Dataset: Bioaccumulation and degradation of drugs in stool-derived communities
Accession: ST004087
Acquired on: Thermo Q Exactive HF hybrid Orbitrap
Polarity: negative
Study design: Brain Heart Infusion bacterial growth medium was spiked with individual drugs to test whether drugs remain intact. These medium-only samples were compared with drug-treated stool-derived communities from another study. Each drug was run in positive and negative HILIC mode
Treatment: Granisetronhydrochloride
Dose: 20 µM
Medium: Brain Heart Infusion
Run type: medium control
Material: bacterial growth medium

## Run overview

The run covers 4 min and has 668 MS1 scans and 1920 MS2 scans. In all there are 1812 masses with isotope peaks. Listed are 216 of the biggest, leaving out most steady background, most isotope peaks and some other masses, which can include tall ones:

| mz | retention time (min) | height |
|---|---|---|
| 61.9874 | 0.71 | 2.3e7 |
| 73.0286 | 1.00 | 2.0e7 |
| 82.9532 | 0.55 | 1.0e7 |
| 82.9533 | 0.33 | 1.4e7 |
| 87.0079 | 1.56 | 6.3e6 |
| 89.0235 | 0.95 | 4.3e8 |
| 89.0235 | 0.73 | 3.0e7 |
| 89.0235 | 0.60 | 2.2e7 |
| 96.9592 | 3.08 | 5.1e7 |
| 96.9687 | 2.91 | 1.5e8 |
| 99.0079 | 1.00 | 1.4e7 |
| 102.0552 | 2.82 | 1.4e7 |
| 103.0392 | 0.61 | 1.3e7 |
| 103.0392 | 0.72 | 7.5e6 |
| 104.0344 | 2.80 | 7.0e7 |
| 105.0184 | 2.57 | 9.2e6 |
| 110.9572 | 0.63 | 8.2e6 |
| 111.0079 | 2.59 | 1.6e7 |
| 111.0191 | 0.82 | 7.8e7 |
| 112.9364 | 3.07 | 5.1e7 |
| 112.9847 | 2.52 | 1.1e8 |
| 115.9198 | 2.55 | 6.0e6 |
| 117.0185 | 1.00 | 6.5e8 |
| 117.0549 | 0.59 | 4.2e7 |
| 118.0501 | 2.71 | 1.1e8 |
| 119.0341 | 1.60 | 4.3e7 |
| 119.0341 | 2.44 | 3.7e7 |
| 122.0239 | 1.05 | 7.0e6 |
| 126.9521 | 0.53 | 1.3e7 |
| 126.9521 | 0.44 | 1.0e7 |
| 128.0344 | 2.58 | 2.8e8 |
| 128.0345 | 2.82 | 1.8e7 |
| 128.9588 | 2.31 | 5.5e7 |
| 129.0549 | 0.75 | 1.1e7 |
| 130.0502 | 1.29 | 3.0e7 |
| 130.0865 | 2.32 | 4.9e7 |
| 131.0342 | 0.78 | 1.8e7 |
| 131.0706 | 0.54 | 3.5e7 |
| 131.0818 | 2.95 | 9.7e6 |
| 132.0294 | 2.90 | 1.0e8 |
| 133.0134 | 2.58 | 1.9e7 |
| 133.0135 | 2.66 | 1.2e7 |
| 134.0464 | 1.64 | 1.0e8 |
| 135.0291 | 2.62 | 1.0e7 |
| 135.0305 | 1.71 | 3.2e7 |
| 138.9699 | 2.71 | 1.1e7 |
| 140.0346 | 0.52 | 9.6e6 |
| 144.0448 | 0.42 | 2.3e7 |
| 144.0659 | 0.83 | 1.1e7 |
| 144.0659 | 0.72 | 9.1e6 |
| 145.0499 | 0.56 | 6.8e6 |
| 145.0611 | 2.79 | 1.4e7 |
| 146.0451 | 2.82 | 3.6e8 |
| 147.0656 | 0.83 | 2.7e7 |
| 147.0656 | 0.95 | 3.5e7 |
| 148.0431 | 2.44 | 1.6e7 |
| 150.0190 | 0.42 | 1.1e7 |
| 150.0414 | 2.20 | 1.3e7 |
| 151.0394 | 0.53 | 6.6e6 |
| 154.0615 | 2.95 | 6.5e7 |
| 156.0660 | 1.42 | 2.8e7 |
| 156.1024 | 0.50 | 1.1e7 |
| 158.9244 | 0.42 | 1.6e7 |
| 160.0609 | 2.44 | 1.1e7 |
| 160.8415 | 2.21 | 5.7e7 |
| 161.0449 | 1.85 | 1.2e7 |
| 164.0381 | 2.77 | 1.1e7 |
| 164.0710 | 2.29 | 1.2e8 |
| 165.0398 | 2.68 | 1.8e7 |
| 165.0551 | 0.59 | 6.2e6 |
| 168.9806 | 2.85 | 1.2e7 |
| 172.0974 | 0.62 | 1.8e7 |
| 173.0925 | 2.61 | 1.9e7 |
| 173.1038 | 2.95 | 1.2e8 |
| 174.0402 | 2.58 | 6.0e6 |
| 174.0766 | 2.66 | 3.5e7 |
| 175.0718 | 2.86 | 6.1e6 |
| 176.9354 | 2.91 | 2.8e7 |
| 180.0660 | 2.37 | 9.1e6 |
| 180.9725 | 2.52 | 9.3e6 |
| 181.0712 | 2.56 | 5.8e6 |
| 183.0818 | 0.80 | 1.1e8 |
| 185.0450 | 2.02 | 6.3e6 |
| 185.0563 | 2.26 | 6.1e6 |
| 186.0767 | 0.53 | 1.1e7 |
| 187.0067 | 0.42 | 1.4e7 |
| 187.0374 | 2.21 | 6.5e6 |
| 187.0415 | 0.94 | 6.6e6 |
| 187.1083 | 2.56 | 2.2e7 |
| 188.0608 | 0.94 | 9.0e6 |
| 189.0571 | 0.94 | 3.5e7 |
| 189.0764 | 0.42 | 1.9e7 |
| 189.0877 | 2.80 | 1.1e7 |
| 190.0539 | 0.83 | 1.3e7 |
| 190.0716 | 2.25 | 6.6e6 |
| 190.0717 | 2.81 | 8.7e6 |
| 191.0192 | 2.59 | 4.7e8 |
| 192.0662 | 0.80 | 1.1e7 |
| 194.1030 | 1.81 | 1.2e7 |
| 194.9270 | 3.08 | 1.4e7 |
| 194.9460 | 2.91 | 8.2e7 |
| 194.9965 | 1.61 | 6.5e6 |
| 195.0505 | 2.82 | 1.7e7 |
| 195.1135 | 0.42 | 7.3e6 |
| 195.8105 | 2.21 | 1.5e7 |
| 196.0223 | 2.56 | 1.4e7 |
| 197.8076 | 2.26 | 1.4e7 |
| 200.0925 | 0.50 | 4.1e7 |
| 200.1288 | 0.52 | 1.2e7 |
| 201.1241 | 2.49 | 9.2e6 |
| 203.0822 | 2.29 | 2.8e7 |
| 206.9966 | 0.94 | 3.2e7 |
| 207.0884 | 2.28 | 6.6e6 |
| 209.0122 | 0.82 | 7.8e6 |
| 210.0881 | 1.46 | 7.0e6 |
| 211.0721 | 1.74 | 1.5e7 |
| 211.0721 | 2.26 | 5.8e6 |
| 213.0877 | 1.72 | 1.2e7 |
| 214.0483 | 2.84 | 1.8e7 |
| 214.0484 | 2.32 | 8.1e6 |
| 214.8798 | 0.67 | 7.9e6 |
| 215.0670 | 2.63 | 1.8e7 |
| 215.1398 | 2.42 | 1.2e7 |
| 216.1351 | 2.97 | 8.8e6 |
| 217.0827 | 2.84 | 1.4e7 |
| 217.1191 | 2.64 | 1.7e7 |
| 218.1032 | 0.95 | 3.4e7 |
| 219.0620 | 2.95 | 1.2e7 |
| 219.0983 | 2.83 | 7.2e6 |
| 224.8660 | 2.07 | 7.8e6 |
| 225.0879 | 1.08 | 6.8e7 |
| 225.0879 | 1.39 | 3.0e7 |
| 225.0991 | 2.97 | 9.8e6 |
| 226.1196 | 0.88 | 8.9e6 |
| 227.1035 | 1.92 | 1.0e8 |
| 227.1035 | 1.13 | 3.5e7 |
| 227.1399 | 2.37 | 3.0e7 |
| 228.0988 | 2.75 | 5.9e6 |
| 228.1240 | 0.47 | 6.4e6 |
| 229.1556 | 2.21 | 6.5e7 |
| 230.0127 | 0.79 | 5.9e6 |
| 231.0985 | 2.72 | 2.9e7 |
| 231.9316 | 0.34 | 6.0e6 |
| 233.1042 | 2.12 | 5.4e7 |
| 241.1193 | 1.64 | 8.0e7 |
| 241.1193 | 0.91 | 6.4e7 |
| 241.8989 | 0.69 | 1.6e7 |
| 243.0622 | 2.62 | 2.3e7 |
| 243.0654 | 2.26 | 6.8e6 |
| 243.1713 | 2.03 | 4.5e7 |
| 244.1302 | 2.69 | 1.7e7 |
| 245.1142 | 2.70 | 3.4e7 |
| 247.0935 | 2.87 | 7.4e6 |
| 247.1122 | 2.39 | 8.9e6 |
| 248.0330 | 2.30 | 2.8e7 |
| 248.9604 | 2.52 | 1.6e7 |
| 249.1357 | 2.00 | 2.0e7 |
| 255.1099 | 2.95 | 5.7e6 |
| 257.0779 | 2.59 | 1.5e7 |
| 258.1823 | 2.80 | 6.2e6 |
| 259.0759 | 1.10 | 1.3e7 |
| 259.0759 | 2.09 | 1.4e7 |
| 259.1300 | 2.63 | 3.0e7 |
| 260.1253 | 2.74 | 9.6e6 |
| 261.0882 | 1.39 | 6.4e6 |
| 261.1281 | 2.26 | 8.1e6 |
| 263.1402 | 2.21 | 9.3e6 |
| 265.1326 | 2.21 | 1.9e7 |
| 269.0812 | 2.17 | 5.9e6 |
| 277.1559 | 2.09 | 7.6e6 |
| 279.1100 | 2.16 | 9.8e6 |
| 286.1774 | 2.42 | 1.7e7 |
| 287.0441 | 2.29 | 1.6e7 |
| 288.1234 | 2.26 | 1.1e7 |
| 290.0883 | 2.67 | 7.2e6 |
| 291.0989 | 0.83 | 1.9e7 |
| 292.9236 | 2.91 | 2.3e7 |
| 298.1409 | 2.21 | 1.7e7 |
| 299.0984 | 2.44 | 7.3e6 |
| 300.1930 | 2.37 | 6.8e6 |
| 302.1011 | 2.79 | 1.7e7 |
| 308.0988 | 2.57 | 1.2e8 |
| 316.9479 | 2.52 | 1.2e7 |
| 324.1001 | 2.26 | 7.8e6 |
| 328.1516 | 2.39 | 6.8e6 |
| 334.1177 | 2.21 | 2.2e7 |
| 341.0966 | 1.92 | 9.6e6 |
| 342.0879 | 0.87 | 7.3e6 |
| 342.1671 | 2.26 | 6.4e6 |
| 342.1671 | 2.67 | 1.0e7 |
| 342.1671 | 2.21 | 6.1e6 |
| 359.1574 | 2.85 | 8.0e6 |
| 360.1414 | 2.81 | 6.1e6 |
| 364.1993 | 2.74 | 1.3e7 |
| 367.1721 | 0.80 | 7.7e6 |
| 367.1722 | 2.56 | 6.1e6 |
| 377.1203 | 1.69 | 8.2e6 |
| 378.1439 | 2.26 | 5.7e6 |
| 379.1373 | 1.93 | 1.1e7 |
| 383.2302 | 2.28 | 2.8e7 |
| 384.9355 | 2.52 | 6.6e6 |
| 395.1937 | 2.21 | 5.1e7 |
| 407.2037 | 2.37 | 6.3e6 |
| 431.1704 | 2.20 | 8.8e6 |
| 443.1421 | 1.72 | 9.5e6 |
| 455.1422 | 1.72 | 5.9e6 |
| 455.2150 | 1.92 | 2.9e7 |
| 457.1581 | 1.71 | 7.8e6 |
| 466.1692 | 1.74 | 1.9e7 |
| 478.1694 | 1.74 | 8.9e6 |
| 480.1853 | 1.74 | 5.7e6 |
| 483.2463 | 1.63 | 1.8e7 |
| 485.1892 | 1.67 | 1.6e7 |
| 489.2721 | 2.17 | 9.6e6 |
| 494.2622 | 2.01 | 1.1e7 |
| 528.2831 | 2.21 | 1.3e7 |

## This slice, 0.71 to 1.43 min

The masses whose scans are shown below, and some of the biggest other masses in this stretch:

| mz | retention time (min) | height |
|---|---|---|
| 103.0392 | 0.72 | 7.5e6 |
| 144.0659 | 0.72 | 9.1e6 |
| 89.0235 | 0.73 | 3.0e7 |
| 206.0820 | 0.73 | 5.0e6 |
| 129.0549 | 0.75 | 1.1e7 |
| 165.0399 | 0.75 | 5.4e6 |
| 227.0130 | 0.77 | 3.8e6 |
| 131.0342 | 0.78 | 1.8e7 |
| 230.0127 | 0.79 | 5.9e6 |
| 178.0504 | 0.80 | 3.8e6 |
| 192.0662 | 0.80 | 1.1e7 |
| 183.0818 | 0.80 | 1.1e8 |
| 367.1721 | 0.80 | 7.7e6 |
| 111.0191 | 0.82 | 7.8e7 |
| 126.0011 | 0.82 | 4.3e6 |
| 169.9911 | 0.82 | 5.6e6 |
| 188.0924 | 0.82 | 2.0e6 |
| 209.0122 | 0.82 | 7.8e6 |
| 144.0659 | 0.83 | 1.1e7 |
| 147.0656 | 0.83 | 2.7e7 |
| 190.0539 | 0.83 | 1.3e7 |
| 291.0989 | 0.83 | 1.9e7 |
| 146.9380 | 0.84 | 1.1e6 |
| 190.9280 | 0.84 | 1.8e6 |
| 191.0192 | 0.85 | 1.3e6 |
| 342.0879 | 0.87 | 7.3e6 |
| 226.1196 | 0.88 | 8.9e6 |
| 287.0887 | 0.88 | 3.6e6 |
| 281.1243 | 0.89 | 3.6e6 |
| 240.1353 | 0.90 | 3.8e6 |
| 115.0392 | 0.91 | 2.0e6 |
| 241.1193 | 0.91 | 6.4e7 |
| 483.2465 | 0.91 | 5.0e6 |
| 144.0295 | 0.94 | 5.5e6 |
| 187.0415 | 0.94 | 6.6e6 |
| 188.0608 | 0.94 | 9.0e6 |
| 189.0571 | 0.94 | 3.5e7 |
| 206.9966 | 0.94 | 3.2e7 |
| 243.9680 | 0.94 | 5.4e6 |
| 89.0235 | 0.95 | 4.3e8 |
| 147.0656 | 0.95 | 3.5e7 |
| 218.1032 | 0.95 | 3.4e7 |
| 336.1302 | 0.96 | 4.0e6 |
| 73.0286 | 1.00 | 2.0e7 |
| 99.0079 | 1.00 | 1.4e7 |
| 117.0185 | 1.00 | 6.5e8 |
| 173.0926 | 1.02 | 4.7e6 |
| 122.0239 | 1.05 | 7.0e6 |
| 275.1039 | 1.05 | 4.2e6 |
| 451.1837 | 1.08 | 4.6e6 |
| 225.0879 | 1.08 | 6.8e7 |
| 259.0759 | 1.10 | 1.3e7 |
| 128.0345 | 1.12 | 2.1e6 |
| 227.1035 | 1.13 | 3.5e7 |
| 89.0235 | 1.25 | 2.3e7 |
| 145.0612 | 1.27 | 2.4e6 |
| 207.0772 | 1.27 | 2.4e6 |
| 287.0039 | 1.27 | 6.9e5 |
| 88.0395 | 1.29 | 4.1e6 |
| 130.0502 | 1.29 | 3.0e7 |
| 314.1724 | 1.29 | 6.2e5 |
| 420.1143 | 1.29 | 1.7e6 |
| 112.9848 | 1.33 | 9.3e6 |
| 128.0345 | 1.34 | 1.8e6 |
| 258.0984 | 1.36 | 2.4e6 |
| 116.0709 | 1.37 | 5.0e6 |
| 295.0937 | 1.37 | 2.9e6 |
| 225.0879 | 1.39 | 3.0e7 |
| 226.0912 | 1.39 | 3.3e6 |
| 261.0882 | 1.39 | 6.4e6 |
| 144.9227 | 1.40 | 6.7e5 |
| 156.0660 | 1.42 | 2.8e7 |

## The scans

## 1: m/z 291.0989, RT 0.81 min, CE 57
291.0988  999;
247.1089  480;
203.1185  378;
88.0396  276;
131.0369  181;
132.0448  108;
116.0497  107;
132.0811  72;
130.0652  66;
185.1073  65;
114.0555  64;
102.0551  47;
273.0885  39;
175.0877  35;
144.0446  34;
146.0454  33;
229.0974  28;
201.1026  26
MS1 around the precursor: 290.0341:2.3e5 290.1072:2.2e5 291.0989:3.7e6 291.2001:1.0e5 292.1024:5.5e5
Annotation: Ion formula probably C14H15N2O5-.
Peaks:
- 88.0396 C3H6NO2-
- 102.0551 C4H8NO2-
- 114.0555 C5H8NO2-
- 116.0497 C8H6N-
- 130.0652 C9H8N-
- 132.0448 C8H6NO-
- 132.0811 C9H10N-
- 144.0446 C9H6NO-
- 146.0454 C5H8NO4-
- 175.0877 C10H11N2O-
- 185.1073 C12H13N2-
- 201.1026 C12H13N2O-
- 203.1185 C12H15N2O-
- 229.0974 C13H13N2O2-
- 247.1089 C13H15N2O3-
- 273.0885 C14H13N2O4-
- 291.0988 C14H15N2O5- precursor

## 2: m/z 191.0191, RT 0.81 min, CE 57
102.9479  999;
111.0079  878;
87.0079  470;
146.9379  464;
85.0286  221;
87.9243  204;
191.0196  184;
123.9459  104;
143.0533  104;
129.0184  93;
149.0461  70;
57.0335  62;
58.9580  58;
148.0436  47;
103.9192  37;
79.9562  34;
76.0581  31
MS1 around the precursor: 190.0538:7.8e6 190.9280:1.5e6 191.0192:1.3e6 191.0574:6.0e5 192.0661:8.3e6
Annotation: Likely Citric acid, O=C(O)CC(O)(CC(=O)O)C(=O)O (C6H8O7, [M-H]-). The spectrum may be mixed.

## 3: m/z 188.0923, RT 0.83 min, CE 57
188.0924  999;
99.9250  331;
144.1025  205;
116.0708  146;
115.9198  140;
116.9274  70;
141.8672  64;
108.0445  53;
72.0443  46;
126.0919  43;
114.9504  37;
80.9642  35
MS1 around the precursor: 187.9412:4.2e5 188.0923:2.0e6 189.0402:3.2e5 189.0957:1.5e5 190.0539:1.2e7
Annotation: Ion C8H14NO4-, likely [M-H]- of C8H15NO4; structure open.

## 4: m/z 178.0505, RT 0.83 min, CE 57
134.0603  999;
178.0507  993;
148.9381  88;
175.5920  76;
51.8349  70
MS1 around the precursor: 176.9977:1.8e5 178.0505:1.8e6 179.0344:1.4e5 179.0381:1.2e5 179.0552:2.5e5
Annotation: Ion C9H8NO3-, likely [M-H]- of C9H9NO3; structure open. A better scan would help confirm this.
Chance of each structure for C9H9NO3 [M-H]-:
- 4-Acetamidobenzoic acid, CC(=O)Nc1ccc(C(=O)O)cc1 (32%)
- Hippuric acid, O=C(O)CNC(=O)c1ccccc1 (5%)
- something else (63%)
Peaks:
- 134.0603 C8H8NO-
- 178.0507 C9H8NO3- precursor

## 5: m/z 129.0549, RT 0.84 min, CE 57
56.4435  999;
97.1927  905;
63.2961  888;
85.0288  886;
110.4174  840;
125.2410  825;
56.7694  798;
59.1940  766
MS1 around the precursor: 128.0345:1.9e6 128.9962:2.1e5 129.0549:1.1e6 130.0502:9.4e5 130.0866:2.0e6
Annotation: Composition C6H9O3-; not identified further. A better scan would help confirm this. Much of the strong signal is not assigned to this ion.

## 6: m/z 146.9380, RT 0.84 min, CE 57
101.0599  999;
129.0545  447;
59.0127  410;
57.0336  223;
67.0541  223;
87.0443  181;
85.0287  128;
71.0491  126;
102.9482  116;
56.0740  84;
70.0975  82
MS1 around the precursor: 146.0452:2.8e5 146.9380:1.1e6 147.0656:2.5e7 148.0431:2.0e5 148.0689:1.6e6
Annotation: Reads as inorganic or metal-containing ion. A better scan would help confirm this. The spectrum may be mixed.

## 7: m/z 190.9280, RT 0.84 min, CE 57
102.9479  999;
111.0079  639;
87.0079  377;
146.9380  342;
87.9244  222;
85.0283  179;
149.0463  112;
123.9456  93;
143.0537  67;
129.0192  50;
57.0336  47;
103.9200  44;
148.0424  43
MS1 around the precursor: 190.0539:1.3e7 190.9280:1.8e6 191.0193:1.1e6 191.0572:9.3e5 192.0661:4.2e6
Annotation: Reads as inorganic or metal-containing ion. The spectrum may be mixed.

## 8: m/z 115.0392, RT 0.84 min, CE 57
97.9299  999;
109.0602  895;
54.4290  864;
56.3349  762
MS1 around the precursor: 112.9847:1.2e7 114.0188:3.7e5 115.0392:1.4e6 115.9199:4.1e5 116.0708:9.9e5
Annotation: Composition C5H7O3-; not identified further. A better scan would help confirm this. Much of the strong signal is not assigned to this ion.

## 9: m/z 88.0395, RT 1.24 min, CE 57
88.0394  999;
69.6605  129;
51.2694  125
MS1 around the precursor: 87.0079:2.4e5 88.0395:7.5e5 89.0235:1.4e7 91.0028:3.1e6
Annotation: Ion formula probably C3H6NO2-. May be an in-source fragment.

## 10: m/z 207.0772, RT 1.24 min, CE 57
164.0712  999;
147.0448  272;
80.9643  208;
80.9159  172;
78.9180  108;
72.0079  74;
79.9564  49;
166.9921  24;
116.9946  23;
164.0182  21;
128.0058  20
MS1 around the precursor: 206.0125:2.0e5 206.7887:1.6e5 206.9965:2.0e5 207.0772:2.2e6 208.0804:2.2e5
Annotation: Likely N-carbamoylphenylalanine, NC(=O)NC(Cc1ccccc1)C(=O)O (C10H12N2O3, [M-H]-). Class: Carboxylic acids and derivatives.
Chance of each structure for C10H12N2O3 [M-H]-:
- N-carbamoylphenylalanine, NC(=O)NC(Cc1ccccc1)C(=O)O (77%)
- something else (23%)
Peaks:
- 72.0079 C2H2NO2-
- 147.0448 C9H7O2-
- 164.0712 C9H10NO2-

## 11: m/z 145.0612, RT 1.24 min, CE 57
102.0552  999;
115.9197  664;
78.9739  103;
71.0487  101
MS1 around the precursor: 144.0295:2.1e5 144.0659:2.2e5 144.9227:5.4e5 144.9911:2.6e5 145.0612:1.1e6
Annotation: Ion formula probably C5H9N2O3-.
Chance of each structure for C5H10N2O3 [M-H]-:
- 4-Ureido-butyric acid, NC(=O)NCCCC(=O)O (15%)
- 2-(carbamoylamino)butanoic acid, CCC(NC(N)=O)C(=O)O (5%)
- something else (80%)
Peaks:
- 71.0487 C4H7O-
- 102.0552 C4H8NO2-

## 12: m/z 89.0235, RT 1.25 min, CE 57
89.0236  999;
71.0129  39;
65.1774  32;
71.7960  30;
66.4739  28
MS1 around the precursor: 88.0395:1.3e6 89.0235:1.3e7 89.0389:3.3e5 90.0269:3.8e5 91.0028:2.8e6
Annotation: Composition C3H5O3-; not identified further. A better scan would help confirm this.

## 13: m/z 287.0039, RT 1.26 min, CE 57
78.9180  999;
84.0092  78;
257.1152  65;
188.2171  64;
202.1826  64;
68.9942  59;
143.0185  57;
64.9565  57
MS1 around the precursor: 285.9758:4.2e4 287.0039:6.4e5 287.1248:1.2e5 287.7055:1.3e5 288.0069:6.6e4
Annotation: Tentatively Propallylonal, C=C(Br)CC1(C(C)C)C(=O)NC(=O)NC1=O (C10H13BrN2O3, [M-H]-). A better scan would help confirm this.
Chance of each structure for C10H13BrN2O3 [M-H]-:
- Propallylonal, C=C(Br)CC1(C(C)C)C(=O)NC(=O)NC1=O (61%)
- something else (39%)
Peaks:
- 78.9180 Br-
- 84.0092 C3H2NO2-

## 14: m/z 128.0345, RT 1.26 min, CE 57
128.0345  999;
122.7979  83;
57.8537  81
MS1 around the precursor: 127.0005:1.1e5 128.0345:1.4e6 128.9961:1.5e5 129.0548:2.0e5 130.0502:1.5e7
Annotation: Ion formula probably C5H6NO3-. A better scan would help confirm this.

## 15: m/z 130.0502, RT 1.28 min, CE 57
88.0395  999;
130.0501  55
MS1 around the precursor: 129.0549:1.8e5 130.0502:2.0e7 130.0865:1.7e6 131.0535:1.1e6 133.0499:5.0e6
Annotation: Composition C5H8NO3-; not identified further. A better scan would help confirm this.
Chance of each structure for C5H9NO3 [M-H]-:
- N-acetylalanine, CC(=O)NC(C)C(=O)O (20%)
- N-Acetyl-beta-alanine, CC(=O)NCCC(=O)O (3%)
- something else (77%)
Peaks:
- 88.0395 C3H6NO2-
- 130.0501 C5H8NO3- precursor

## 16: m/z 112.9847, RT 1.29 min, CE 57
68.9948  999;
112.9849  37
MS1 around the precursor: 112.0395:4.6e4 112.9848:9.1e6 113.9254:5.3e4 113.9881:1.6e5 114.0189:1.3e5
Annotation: Likely Trifluoroacetic acid, O=C(O)C(F)(F)F (C2HF3O2, [M-H]-). Class: Carboxylic acids and derivatives. A better scan would help confirm this.
Chance of each structure for C2HF3O2 [M-H]-:
- Trifluoroacetic acid, O=C(O)C(F)(F)F (77%)
- something else (23%)
Peaks:
- 68.9948 CF3-
- 112.9849 C2F3O2- precursor

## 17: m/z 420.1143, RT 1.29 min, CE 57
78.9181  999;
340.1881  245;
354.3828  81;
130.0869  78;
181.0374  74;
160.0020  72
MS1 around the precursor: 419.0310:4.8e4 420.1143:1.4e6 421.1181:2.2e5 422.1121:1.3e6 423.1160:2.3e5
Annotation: Ion formula probably C17H23BrN7O-. A better scan would help confirm this.
Peaks:
- 78.9181 Br-
- 340.1881 C17H22N7O-

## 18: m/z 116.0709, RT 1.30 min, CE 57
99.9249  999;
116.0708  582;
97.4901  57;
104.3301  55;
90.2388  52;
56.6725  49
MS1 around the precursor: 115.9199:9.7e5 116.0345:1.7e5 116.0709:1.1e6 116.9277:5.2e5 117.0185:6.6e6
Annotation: Composition C5H10NO2-; not identified further. A better scan would help confirm this. The spectrum may be mixed.

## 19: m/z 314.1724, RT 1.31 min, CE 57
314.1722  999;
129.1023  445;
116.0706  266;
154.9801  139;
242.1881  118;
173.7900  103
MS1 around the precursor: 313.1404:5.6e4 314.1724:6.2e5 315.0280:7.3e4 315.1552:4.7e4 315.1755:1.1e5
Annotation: Ion C14H24N3O5-, likely [M-H]- of C14H25N3O5; structure open.
Peaks:
- 116.0706 C5H10NO2-
- 129.1023 C6H13N2O-
- 242.1881 C12H24N3O2-
- 314.1722 C14H24N3O5- precursor

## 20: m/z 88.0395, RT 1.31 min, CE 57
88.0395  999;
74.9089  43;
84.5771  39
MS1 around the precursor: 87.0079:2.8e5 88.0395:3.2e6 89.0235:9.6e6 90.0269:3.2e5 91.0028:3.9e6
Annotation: Comes out with scan 15, which has this ion among its fragments, so it may be a piece broken off in the ion source. From this scan alone: Ion formula probably C3H6NO2-. May be an in-source fragment.

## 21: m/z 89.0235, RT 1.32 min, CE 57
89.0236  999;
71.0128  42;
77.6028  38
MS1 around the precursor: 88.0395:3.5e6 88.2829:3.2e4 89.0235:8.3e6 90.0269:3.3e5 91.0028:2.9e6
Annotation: Ion C3H5O3-, likely [M-H]- of C3H6O3; structure open. A better scan would help confirm this.
Peaks:
- 71.0128 C3H3O2-
- 89.0236 C3H5O3- precursor

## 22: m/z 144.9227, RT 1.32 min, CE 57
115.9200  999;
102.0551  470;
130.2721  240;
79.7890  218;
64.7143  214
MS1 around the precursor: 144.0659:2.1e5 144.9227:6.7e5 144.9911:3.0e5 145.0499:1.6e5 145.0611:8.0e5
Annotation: Reads as inorganic or metal-containing ion. A better scan would help confirm this. The spectrum may be mixed.

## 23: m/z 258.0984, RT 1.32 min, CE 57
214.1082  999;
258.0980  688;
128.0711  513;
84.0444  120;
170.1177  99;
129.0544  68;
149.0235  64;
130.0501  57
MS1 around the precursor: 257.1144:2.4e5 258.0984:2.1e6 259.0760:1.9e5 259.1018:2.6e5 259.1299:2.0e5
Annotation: Ion formula probably C11H16NO6-.
Chance of each structure for C11H17NO6 [M-H]-:
- 2-(oxane-2-carbonylamino)pentanedioic acid, O=C(O)CCC(NC(=O)C1CCCCO1)C(=O)O (5%)
- O=C(O)CCC(C(=O)O)N1CCCCC1C(=O)O (in silico) (4%)
- 2-[(2-methyloxolane-2-carbonyl)amino]pentanedioic acid, CC1(C(=O)NC(CCC(=O)O)C(=O)O)CCCO1 (4%)
- something else (87%)
Peaks:
- 84.0444 C4H6NO-
- 128.0711 C6H10NO2-
- 129.0544 C6H9O3-
- 130.0501 C5H8NO3-
- 149.0235 C8H5O3-
- 170.1177 C9H16NO2-
- 214.1082 C10H16NO4-
- 258.0980 C11H16NO6- precursor

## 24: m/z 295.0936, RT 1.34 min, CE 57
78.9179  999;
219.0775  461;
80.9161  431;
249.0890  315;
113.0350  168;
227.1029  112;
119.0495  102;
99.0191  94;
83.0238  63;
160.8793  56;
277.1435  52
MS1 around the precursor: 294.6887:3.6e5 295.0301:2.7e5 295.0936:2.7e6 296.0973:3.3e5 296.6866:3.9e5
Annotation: Ion formula probably C13H15N2O6-.

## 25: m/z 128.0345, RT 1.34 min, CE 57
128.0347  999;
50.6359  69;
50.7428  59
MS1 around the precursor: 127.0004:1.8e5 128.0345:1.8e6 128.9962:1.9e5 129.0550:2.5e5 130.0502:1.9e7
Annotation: Composition C5H6NO3-; not identified further. A better scan would help confirm this.

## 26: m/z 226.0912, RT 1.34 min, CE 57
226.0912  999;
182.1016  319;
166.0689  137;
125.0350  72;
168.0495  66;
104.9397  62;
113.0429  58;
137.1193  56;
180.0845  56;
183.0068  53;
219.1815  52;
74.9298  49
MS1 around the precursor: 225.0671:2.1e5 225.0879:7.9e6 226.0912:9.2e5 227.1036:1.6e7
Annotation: Ion formula probably C7H16NO7-. A better scan would help confirm this.

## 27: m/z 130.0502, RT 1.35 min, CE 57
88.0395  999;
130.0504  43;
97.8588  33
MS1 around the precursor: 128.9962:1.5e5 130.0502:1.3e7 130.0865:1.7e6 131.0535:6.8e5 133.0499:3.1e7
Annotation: Composition C5H8NO3-; not identified further. A better scan would help confirm this.
Chance of each structure for C5H9NO3 [M-H]-:
- N-acetylalanine, CC(=O)NC(C)C(=O)O (20%)
- N-Acetyl-beta-alanine, CC(=O)NCCC(=O)O (7%)
- something else (73%)
Peaks:
- 88.0395 C3H6NO2-
- 130.0504 C5H8NO3- precursor

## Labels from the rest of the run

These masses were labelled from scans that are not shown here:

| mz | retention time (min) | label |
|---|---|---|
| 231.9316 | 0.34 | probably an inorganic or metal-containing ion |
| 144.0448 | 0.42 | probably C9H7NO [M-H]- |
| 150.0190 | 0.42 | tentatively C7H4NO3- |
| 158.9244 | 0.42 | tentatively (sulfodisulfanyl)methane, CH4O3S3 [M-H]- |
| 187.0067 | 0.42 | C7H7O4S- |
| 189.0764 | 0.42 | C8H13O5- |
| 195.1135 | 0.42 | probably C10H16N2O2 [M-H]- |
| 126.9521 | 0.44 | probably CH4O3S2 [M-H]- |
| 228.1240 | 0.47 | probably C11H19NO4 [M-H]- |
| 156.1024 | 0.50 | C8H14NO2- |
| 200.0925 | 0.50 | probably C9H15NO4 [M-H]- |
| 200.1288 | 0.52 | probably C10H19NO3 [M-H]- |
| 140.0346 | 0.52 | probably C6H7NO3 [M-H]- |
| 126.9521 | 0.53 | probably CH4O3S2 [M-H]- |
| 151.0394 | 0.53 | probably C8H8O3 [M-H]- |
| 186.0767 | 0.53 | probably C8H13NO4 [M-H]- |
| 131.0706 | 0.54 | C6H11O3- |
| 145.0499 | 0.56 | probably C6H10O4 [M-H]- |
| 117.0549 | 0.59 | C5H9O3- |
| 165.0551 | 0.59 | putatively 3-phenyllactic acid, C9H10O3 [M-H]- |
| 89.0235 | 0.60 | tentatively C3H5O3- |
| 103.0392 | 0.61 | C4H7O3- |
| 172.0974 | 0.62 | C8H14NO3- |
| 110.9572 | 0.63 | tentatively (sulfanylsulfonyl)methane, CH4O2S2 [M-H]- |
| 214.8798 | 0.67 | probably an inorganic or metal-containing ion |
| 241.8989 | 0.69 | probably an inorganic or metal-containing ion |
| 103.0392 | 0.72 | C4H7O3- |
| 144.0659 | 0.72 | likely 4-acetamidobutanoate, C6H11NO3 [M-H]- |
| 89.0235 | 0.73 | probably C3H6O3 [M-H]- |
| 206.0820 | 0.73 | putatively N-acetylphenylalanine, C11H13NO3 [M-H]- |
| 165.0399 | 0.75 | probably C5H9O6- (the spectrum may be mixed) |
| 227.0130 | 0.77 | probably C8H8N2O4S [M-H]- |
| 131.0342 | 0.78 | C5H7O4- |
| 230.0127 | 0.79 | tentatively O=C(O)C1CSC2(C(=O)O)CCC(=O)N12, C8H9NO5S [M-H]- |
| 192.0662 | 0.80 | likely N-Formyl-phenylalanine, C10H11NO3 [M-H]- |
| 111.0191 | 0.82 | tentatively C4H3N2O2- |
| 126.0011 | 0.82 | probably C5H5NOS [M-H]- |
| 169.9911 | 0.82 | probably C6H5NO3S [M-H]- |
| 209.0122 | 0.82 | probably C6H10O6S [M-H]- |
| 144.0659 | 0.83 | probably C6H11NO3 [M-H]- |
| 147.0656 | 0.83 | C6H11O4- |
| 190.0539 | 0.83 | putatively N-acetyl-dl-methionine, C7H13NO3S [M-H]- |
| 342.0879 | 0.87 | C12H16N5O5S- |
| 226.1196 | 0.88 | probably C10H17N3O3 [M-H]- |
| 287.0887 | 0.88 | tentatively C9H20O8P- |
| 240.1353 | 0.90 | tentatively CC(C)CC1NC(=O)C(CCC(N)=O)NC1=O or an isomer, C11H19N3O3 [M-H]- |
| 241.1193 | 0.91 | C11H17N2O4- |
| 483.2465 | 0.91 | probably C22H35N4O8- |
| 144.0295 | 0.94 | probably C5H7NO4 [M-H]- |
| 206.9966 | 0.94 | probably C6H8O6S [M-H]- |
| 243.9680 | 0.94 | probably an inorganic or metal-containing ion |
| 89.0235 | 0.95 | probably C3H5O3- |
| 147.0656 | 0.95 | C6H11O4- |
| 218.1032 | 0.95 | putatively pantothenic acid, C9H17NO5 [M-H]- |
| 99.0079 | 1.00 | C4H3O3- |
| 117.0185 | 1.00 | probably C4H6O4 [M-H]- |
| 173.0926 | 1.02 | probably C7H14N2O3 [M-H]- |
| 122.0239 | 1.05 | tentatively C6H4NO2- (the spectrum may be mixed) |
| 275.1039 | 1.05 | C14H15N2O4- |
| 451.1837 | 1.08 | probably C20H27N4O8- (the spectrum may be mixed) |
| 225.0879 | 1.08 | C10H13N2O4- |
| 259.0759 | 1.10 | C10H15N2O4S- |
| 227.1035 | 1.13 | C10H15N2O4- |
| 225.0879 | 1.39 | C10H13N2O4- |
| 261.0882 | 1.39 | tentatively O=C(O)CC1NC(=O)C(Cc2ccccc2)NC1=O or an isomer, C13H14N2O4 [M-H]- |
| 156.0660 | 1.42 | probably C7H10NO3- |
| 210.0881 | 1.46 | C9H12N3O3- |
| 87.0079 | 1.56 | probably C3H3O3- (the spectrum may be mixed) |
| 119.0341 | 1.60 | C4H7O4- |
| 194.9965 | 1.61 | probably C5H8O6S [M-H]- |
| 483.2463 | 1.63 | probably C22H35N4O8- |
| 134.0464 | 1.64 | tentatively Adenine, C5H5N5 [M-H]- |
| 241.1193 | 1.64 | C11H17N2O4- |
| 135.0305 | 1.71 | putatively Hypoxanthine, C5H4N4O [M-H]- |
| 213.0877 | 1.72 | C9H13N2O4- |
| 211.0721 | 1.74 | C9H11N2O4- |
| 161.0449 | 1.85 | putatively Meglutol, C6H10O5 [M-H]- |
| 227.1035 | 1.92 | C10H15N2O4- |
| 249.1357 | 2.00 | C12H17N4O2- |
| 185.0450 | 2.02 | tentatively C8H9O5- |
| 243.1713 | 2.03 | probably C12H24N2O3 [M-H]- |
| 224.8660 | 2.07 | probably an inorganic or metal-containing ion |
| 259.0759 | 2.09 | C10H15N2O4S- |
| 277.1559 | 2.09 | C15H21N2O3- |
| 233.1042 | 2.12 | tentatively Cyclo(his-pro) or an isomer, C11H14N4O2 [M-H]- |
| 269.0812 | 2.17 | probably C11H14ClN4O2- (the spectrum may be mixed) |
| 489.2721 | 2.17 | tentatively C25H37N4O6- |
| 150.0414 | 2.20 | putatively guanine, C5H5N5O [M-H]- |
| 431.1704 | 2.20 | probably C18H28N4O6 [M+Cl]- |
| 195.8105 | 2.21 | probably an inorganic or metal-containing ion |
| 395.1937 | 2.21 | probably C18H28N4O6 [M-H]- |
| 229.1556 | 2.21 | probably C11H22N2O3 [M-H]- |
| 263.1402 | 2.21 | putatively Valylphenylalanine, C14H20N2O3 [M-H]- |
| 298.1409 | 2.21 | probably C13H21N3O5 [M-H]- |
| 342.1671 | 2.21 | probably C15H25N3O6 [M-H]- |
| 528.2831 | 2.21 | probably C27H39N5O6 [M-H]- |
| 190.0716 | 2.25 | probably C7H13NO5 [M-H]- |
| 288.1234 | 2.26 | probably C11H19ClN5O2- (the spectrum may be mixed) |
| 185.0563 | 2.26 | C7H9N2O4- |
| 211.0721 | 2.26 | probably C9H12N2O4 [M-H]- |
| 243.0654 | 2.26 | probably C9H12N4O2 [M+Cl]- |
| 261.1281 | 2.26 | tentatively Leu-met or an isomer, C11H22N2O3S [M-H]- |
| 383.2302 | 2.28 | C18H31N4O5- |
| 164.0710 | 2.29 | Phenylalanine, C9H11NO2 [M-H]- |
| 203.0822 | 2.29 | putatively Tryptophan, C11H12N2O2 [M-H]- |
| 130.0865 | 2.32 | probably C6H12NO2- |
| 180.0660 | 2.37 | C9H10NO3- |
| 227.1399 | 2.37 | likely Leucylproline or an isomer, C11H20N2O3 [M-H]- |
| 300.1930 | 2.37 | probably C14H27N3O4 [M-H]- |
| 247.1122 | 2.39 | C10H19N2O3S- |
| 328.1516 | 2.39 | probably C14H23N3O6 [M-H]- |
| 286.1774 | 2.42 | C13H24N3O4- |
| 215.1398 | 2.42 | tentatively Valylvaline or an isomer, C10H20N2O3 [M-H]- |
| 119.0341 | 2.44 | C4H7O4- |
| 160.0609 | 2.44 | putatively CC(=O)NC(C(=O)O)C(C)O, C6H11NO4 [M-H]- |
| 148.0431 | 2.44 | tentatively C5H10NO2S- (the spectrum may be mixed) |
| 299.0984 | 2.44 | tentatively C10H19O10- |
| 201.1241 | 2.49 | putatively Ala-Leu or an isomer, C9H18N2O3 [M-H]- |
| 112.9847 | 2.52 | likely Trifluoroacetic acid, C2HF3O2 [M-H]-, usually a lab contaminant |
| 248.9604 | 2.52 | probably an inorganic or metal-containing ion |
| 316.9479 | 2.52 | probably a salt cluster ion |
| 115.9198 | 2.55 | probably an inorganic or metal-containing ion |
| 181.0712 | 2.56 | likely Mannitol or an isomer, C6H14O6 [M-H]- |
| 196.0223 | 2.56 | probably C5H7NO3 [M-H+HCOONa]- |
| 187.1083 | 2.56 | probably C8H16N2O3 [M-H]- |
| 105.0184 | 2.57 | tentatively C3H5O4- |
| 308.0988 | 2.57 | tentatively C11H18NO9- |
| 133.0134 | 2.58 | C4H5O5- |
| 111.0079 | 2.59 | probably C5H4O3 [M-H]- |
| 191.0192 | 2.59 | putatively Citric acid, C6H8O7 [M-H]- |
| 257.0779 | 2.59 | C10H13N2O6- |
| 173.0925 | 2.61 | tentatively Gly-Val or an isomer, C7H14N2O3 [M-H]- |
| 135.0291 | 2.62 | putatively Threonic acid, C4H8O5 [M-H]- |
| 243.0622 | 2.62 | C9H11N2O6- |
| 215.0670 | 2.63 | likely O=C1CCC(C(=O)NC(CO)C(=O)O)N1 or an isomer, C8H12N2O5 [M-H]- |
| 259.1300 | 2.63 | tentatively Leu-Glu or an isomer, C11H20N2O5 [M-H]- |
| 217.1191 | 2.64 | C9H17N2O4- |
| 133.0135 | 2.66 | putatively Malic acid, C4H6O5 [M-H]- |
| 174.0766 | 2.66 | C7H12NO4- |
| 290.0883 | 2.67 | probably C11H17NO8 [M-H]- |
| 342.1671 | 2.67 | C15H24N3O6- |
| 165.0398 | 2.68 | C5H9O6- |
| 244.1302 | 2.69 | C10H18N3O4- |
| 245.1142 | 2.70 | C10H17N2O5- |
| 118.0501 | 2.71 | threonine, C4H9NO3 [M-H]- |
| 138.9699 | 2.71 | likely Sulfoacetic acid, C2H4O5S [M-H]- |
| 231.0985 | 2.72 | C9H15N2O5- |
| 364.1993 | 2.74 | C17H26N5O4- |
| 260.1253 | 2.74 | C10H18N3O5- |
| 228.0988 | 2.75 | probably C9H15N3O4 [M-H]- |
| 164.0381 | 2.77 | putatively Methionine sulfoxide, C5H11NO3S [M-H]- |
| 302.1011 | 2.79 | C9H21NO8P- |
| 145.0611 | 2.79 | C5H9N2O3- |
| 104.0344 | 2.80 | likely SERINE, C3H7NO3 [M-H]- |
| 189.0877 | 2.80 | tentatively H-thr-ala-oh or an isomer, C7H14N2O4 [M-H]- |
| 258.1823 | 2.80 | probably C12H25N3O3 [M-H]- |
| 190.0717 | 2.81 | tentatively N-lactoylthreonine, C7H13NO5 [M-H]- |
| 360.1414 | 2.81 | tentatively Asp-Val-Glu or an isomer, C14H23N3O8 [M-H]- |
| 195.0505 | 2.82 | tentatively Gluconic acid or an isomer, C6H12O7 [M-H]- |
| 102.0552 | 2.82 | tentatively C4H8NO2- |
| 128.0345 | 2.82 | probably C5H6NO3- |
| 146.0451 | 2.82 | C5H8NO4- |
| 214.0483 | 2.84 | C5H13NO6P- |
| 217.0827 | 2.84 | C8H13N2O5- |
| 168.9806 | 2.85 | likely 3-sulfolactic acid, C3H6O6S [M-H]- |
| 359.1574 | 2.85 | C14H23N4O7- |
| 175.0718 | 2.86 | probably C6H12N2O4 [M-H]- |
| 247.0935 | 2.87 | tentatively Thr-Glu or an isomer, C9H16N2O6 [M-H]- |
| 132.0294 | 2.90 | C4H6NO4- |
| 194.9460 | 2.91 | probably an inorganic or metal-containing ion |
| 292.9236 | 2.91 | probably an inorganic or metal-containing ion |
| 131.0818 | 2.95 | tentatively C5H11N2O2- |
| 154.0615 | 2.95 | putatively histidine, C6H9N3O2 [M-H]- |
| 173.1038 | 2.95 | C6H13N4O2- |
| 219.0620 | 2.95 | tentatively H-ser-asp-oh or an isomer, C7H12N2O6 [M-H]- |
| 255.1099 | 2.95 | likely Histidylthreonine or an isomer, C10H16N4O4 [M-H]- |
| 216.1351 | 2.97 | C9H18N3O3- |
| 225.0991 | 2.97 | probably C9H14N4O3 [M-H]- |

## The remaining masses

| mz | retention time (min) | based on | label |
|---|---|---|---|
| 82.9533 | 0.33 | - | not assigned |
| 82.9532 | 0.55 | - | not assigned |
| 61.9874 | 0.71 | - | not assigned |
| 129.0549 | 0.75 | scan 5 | probably C6H9O3- (the spectrum may be mixed) |
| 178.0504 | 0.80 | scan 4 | probably C9H9NO3 [M-H]- |
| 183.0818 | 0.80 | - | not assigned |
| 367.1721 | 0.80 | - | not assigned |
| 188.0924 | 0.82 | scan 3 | probably C8H15NO4 [M-H]- |
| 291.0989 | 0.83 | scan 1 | tentatively C14H15N2O5- |
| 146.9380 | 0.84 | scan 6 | probably an inorganic or metal-containing ion |
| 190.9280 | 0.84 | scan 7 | probably an inorganic or metal-containing ion |
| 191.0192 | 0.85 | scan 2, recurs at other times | likely Citric acid, C6H8O7 [M-H]- (the spectrum may be mixed) (perhaps background, or a peak's tail) |
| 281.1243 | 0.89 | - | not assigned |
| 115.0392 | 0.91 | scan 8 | probably C5H7O3- (the spectrum may be mixed) |
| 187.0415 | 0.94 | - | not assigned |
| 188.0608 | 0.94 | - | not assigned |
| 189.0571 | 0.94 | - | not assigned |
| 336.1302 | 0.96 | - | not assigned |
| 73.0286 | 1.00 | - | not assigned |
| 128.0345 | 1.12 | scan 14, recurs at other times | tentatively C5H6NO3- (perhaps background, or a peak's tail) |
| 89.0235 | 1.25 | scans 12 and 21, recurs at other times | probably C3H6O3 [M-H]- (perhaps background, or a peak's tail) |
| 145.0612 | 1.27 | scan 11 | tentatively C5H9N2O3- |
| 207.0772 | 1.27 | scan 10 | likely N-carbamoylphenylalanine, C10H12N2O3 [M-H]- |
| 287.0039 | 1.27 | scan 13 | tentatively Propallylonal, C10H13BrN2O3 [M-H]- |
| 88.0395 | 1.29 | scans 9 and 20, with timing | C3H6NO2-, probably an in-source fragment of the molecule that gives 130.0502 (C5H8NO3-) |
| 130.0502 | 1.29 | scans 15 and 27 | probably C5H8NO3- |
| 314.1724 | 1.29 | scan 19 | probably C14H25N3O5 [M-H]- |
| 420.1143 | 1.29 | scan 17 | tentatively C17H23BrN7O- |
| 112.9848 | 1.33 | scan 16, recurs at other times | likely Trifluoroacetic acid, C2HF3O2 [M-H]-, usually a lab contaminant (perhaps background, or a peak's tail) |
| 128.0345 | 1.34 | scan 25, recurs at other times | probably C5H6NO3- (perhaps background, or a peak's tail) |
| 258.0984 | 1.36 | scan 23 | tentatively C11H16NO6- |
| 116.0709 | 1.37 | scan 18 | probably C5H10NO2- (the spectrum may be mixed) |
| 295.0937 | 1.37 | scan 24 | tentatively C13H15N2O6- |
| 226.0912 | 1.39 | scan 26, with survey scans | probably an isotope peak of 225.0879, and not the ion that its scan alone suggests |
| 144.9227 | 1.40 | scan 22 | probably an inorganic or metal-containing ion |
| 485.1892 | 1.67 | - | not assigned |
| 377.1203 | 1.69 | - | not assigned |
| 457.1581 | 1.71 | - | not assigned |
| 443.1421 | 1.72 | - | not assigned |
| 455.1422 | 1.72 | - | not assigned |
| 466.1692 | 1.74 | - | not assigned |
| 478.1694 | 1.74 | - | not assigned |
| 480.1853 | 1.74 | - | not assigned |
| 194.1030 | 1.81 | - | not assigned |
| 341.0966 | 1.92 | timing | probably [M+CF3COO]- of the molecule that gives 227.1035 (C10H16N2O4) |
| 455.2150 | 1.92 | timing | probably [2M-H]- of the molecule that gives 227.1035 (C10H16N2O4) |
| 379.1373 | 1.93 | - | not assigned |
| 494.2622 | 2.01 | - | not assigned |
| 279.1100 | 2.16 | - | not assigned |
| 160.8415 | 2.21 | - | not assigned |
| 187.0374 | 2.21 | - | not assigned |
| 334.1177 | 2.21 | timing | probably [M+Cl]- of the molecule that gives 298.1409 (C13H21N3O5) |
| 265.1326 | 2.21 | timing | probably [M+Cl]- of the molecule that gives 229.1556 (C11H22N2O3) |
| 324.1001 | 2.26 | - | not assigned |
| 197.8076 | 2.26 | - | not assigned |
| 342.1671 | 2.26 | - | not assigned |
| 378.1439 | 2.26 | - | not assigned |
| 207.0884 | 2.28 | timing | probably [M-H]- of the molecule that gives 243.0654 (C9H12N4O2) |
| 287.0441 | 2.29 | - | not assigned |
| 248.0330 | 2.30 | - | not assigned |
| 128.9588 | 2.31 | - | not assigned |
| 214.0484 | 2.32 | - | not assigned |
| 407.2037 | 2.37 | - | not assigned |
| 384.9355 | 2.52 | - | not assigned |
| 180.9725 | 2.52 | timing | probably [M-H+HCOONa]- of the molecule that gives 112.9847 (likely Trifluoroacetic acid), usually a lab contaminant |
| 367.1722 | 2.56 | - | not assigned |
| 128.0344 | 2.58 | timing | probably [M-H]- of the molecule that gives 196.0223 (C5H7NO3) |
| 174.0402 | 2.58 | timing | probably [M+HCOO]- of the molecule that gives 196.0223 (C5H7NO3) |
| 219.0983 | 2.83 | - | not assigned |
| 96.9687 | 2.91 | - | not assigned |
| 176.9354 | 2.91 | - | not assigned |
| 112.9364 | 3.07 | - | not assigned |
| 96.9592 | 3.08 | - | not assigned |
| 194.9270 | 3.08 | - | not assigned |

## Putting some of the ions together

- At 1.92 min, 3 masses probably come from one molecule, C10H16N2O4: 227.1035 [M-H]-, 341.0966 [M+CF3COO]- and 455.2150 [2M-H]-.
- At 2.21 min, 2 masses probably come from one molecule, C11H22N2O3: 229.1556 [M-H]- and 265.1326 [M+Cl]-.
- At 2.21 min, 2 masses probably come from one molecule, C13H21N3O5: 298.1409 [M-H]- and 334.1177 [M+Cl]-.
- At 2.26 min, 2 masses probably come from one molecule, C9H12N4O2: 243.0654 [M+Cl]- and 207.0884 [M-H]-.
- At 2.52 min, 2 masses probably come from one molecule, likely Trifluoroacetic acid (C2HF3O2), usually a lab contaminant: 112.9847 [M-H]- and 180.9725 [M-H+HCOONa]-.
- At 2.56 min, 3 masses probably come from one molecule, C5H7NO3: 196.0223 [M-H+HCOONa]-, 128.0344 [M-H]- and 174.0402 [M+HCOO]-.